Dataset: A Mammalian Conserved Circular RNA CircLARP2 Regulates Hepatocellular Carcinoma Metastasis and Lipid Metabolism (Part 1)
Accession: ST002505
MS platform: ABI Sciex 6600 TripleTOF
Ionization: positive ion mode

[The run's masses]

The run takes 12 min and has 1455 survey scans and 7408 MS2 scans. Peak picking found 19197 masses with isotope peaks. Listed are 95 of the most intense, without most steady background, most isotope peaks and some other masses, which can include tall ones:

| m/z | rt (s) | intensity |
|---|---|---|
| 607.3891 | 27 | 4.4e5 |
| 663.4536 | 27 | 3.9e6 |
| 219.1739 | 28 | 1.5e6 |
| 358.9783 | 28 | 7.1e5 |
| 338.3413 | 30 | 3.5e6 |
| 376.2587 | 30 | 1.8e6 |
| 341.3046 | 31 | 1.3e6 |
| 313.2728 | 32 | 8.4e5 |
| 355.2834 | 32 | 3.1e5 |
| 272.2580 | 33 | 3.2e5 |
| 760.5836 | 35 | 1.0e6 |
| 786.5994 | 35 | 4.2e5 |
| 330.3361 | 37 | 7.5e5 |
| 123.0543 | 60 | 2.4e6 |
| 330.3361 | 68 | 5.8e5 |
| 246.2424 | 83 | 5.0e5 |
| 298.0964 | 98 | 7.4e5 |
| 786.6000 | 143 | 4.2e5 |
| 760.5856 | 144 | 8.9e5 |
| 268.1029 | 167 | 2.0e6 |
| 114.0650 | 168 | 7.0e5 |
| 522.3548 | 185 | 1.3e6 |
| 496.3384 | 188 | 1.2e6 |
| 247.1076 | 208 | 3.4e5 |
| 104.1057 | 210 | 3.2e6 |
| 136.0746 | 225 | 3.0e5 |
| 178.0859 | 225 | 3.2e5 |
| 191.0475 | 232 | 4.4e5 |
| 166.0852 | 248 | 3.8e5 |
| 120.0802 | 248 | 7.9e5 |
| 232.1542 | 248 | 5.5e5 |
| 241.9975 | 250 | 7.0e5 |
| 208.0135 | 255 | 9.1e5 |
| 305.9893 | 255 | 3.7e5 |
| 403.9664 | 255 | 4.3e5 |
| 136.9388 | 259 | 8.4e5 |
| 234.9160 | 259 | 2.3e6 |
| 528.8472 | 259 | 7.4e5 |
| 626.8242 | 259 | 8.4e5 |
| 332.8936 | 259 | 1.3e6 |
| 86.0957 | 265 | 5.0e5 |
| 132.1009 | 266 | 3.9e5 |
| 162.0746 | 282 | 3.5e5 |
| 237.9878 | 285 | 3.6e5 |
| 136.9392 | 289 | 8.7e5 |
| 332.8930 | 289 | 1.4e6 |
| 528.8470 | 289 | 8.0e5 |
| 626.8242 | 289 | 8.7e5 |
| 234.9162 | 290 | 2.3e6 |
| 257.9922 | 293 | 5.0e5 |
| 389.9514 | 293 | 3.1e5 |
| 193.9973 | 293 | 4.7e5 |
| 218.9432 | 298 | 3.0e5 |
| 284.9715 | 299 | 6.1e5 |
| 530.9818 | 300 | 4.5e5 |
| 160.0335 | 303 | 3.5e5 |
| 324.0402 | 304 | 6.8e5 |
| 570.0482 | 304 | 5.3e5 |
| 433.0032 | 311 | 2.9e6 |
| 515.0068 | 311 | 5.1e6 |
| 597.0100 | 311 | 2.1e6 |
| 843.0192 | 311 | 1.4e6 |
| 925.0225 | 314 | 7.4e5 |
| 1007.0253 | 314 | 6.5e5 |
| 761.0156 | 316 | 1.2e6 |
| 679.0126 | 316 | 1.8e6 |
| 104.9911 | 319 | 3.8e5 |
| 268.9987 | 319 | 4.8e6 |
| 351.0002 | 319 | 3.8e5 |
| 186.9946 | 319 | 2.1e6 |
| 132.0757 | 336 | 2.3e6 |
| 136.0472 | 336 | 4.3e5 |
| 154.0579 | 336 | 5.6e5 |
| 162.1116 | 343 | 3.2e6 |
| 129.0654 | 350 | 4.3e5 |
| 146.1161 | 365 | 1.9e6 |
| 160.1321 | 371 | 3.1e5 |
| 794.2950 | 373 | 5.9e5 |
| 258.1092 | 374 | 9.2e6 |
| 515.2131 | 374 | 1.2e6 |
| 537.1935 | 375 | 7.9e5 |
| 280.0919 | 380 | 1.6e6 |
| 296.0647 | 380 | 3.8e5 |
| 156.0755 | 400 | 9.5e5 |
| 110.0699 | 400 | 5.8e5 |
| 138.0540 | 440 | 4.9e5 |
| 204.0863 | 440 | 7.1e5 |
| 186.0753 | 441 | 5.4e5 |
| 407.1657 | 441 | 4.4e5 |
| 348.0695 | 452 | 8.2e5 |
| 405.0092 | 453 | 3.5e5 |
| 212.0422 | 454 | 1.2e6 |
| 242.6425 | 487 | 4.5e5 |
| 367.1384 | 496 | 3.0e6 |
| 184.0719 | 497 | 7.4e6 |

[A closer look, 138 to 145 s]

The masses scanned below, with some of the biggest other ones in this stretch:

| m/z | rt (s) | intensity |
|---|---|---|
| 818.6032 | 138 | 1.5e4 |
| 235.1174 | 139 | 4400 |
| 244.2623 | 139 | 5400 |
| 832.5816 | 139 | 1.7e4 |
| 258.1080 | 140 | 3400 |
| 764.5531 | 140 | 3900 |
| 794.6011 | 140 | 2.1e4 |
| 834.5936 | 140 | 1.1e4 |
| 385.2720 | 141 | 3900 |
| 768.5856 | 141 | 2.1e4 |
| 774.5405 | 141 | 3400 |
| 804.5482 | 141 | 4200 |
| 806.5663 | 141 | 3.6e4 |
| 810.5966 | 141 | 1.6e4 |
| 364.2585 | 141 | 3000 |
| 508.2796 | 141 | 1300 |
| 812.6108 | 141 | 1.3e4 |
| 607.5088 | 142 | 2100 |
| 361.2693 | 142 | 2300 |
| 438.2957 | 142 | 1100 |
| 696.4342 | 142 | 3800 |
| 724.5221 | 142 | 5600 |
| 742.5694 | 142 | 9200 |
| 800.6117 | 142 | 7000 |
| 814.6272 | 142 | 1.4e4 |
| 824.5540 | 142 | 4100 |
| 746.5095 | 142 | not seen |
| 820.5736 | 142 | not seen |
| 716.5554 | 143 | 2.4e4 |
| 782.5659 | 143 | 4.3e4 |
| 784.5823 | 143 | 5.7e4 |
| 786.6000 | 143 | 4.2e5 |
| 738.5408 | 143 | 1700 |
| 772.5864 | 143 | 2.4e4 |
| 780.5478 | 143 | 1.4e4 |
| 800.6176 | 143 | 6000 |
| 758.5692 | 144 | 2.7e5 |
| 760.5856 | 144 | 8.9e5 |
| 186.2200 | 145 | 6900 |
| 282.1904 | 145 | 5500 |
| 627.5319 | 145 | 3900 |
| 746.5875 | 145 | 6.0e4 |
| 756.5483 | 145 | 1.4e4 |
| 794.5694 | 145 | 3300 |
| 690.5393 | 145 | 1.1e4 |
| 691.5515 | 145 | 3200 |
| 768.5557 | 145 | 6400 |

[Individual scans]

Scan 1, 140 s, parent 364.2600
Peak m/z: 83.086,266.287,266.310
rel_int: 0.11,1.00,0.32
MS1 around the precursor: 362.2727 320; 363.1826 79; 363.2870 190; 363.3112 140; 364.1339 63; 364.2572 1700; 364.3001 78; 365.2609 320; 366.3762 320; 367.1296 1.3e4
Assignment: Ion formula probably C18H39NO4P+. Much of the strong signal is not assigned to this ion.

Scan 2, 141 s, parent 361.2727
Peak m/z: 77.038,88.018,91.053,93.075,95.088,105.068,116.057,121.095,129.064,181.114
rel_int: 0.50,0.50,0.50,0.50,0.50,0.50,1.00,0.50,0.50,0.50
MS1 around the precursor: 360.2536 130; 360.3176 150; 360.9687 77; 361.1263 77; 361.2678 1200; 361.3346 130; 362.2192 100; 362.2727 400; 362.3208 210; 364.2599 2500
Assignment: Ion formula probably C23H37O3+. This scan alone may not settle the call. Much of the strong signal is not assigned to this ion.

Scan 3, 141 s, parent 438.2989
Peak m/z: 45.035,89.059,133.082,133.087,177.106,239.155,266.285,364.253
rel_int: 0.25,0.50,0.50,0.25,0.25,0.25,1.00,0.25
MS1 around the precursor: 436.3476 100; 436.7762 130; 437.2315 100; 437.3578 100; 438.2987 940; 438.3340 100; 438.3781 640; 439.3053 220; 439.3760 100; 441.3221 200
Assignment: Composition C21H45NO6P+; not identified further. This scan alone may not settle the call.
Annotated peaks: 266.285 C18H36N+

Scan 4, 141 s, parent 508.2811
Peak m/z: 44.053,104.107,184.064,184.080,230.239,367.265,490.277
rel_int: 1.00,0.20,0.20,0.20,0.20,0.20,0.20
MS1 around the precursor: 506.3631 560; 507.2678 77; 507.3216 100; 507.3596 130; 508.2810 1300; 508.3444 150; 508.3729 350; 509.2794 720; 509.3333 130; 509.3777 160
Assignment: Neutral losses: C2H8NO4P to 367.265. Small ions: 104.107 C5H14NO+. No confident formula. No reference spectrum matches.

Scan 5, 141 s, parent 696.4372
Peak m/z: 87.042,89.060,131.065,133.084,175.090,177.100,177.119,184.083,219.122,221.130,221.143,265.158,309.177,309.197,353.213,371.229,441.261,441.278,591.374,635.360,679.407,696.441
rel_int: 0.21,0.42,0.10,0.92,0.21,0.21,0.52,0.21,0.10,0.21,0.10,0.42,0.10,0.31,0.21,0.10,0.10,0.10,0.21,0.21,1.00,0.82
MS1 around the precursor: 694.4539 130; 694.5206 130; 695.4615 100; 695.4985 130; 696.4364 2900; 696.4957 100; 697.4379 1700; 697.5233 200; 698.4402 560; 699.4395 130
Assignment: Ion formula probably C30H66NO16+.

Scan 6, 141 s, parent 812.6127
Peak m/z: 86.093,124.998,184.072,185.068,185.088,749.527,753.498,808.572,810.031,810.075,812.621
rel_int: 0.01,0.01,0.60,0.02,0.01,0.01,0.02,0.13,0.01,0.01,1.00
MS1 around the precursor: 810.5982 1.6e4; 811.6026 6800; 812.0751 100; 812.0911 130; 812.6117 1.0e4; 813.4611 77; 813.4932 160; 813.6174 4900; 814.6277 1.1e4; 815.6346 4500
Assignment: Level 3: PC 38:3 | C46H86NO8P | [M+H]+.
Annotated peaks: 812.621 C46H87NO8P+ precursor | 184.072 C5H15NO4P+

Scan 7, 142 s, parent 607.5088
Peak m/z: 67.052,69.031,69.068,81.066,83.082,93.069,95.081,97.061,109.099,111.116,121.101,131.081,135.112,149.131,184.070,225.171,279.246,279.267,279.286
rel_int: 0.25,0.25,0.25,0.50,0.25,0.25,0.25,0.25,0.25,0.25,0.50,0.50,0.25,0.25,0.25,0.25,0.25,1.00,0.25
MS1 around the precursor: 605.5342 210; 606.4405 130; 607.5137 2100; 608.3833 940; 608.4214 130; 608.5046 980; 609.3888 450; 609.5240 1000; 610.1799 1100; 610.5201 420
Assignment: Small ions: 135.112 C5H15N2O2+, 121.101 C9H13+, 111.116 C8H15+. No confident formula. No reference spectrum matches.

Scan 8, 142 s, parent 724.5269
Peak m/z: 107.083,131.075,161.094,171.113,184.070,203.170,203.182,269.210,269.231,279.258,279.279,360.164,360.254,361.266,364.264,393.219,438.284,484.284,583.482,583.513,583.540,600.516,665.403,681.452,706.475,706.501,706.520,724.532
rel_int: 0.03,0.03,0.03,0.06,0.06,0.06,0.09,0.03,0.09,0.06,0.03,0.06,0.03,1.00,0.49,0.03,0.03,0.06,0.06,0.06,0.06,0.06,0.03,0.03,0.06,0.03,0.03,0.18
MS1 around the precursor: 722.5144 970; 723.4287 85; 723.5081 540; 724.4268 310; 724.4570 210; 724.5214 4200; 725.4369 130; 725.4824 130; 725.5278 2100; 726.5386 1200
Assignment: Composition C41H75NO7P+; not identified further. Likely class: Glycerophospholipids.
Annotated peaks: 724.532 C41H75NO7P+ precursor | 583.482 C35H68O4P+ | 484.284 C25H43NO6P+

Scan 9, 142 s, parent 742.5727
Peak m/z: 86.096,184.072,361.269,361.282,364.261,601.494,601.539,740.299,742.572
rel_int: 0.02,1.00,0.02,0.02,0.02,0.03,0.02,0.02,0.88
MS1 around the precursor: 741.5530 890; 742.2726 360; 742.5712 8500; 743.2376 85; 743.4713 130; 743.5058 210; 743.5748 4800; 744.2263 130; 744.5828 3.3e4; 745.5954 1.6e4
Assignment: [M+H]+ of PC O-34:3, C42H80NO7P (rule-based lipid annotation).
Annotated peaks: 742.572 C42H81NO7P+ precursor | 184.072 C5H15NO4P+

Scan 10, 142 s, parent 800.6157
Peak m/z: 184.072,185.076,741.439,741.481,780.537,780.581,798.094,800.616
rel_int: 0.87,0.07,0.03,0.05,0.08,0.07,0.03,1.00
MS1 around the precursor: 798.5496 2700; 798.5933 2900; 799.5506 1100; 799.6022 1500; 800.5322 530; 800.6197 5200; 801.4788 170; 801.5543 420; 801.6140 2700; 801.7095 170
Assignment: Composition C45H87NO8P+; not identified further. Likely class: Glycerophospholipids. This scan alone may not settle the call.
Annotated peaks: 800.616 C45H87NO8P+ precursor | 184.072 C5H15NO4P+

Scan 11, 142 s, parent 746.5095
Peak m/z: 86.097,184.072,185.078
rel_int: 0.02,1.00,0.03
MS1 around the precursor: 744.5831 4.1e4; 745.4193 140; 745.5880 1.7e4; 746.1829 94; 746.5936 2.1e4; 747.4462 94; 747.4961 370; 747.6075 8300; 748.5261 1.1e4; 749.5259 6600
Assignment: Ion formula probably C43H73NO7P+. This ion alone may not settle the call.
Annotated peaks: 184.072 C5H15NO4P+

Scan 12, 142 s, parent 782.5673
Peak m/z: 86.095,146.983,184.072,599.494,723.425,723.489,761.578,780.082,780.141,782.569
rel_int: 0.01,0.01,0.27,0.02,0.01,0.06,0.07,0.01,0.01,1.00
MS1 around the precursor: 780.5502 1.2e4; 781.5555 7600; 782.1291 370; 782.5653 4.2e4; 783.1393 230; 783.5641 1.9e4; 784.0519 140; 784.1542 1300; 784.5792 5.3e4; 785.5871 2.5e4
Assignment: Ion formula probably C42H82NNaO8P+.
Annotated peaks: 782.569 C42H82NNaO8P+ precursor | 723.489 C39H73NaO8P+ | 146.983 C4H4O4P+

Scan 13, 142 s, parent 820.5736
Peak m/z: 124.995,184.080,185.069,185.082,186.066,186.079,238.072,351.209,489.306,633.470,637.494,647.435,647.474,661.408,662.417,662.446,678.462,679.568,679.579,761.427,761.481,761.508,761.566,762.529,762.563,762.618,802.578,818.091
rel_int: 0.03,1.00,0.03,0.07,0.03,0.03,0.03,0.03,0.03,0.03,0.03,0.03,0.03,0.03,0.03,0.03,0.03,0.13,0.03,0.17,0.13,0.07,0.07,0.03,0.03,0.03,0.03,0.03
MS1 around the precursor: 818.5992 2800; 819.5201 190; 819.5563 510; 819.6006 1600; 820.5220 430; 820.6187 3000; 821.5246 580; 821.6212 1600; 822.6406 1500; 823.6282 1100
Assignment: Ion formula probably C45H84NNaO8P+. This ion alone may not settle the call.

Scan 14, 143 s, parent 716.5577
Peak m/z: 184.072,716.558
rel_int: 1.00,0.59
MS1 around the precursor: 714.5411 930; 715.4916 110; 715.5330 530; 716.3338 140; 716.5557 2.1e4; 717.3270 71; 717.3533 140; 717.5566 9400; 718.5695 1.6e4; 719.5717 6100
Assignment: ether phosphatidylcholine; PC O-32:2; C40H78NO7P; [M+H]+. Sum composition; the individual chains are not resolved.
Annotated peaks: 716.558 C40H79NO7P+ precursor | 184.072 C5H15NO4P+

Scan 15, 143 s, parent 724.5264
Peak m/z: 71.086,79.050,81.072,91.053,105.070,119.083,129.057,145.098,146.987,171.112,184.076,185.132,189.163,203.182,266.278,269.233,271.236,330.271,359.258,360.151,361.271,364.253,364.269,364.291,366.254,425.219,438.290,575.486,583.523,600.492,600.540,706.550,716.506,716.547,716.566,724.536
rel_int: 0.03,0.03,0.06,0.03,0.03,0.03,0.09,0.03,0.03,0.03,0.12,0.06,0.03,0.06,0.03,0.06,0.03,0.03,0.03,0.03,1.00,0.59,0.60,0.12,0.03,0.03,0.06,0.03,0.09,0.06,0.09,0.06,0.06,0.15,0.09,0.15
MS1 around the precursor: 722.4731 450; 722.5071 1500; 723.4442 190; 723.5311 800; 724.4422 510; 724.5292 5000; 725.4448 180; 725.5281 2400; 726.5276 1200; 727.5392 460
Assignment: Composition C41H75NO7P+; not identified further. Likely class: Glycerophospholipids.
Annotated peaks: 361.271 C23H37O3+ | 185.132 C14H17+ | 184.076 C12H10NO+

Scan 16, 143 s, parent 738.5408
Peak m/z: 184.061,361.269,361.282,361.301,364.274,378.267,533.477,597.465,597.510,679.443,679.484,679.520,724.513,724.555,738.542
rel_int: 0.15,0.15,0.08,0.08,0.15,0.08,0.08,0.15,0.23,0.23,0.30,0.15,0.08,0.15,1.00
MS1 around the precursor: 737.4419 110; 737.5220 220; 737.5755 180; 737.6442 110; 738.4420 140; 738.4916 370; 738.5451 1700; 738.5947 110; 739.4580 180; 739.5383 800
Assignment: Probably PC O-32:2, C40H78NO7P, as [M+Na]+. This ion alone may not settle the call.
Annotated peaks: 738.542 C40H78NNaO7P+ precursor | 361.269 C21H38NaO3+ | 184.061 C8H10NO4+

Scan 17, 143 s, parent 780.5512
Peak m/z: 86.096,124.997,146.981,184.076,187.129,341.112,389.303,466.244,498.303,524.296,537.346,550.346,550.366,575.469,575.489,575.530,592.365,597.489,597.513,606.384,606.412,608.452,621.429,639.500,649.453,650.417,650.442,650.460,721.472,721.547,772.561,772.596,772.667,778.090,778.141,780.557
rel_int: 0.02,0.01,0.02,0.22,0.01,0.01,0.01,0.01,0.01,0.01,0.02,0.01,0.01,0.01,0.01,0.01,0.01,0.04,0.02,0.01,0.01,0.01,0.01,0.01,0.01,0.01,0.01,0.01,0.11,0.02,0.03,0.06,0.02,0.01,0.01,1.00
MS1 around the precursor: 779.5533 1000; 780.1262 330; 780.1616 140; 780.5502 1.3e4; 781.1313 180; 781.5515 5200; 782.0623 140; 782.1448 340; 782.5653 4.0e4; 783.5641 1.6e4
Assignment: C44H79NO8P+; most likely C44H78NO8P as [M+H]+. No structure assigned. Likely class: Glycerophospholipids.
Annotated peaks: 780.557 C44H79NO8P+ precursor | 184.076 C12H10NO+ | 86.096 C5H12N+

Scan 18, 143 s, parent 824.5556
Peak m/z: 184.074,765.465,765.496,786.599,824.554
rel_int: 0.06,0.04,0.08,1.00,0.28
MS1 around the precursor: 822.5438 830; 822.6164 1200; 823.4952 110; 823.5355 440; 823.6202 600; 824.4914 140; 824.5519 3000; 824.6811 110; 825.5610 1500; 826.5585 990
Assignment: Composition C44H84KNO8P+; not identified further. This ion alone may not settle the call. Much of the strong signal is not assigned to this ion.

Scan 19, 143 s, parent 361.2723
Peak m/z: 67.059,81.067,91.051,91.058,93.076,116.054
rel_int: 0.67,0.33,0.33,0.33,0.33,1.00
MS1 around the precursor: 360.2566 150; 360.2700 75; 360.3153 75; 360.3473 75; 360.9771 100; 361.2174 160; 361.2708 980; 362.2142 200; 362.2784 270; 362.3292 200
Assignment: Elutes with scan 15, whose fragments include this mass, so it may be a piece broken off in the ion source. From this scan alone: Ion formula probably C23H37O3+. This scan alone may not settle the call. Much of the strong signal is not assigned to this ion.

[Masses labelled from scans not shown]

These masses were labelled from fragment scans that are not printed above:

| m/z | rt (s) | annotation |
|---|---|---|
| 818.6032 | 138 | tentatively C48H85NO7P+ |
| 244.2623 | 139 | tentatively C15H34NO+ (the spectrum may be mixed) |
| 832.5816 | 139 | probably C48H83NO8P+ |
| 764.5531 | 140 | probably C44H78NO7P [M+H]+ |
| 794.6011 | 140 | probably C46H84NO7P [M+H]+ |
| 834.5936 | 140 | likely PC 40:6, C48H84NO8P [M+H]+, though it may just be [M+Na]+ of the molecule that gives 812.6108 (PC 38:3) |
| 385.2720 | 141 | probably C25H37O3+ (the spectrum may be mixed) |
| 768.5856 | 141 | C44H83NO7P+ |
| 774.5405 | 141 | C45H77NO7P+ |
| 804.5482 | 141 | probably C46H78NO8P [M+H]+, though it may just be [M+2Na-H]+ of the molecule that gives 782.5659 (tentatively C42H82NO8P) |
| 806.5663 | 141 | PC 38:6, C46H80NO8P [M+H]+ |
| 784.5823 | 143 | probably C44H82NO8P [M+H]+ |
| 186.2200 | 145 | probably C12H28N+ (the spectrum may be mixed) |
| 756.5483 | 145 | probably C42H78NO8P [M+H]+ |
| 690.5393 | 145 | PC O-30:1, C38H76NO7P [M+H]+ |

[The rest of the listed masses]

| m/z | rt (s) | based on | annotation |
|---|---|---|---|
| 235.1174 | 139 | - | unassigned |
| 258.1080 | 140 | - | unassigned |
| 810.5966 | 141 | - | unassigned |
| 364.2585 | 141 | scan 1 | tentatively C18H39NO4P+ (the spectrum may be mixed) |
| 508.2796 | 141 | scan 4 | unassigned |
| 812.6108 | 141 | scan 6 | PC 38:3, C46H86NO8P [M+H]+ |
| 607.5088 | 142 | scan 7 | unassigned |
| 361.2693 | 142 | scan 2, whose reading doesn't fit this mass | unassigned |
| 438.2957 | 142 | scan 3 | probably C21H45NO6P+ |
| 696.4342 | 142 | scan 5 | tentatively C30H66NO16+ |
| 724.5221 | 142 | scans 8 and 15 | C41H75NO7P+ |
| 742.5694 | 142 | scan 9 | PC O-34:3, C42H80NO7P [M+H]+ |
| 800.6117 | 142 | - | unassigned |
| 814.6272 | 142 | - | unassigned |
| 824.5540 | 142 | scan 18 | probably C44H84KNO8P+ (the spectrum may be mixed) |
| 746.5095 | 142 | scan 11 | tentatively C43H73NO7P+ (not in the survey scan, so doubtful) |
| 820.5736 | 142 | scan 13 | tentatively C45H84NNaO8P+ (not in the survey scan, so doubtful) |
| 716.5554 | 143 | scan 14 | PC O-32:2, C40H78NO7P [M+H]+ |
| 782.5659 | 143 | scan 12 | tentatively C42H82NNaO8P+, which with 760.5856 fits [M+Na]+ of C42H82NO8P |
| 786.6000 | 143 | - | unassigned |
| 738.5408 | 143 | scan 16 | likely PC O-32:2, C40H78NO7P [M+Na]+ |
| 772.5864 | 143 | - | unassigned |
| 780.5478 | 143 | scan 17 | probably C44H78NO8P [M+H]+ |
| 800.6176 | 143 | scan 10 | probably C45H87NO8P+ |
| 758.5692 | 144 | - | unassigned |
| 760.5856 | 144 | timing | probably [M+H]+ of the molecule that gives 782.5659 (tentatively C42H82NO8P) |
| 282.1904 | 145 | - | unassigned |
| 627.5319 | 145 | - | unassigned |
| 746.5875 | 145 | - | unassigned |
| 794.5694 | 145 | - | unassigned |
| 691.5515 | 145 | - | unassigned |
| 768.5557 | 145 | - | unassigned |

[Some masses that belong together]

- At 143 s, 2 masses probably come from one molecule, C42H82NO8P: 782.5659 [M+Na]+ and 760.5856 [M+H]+.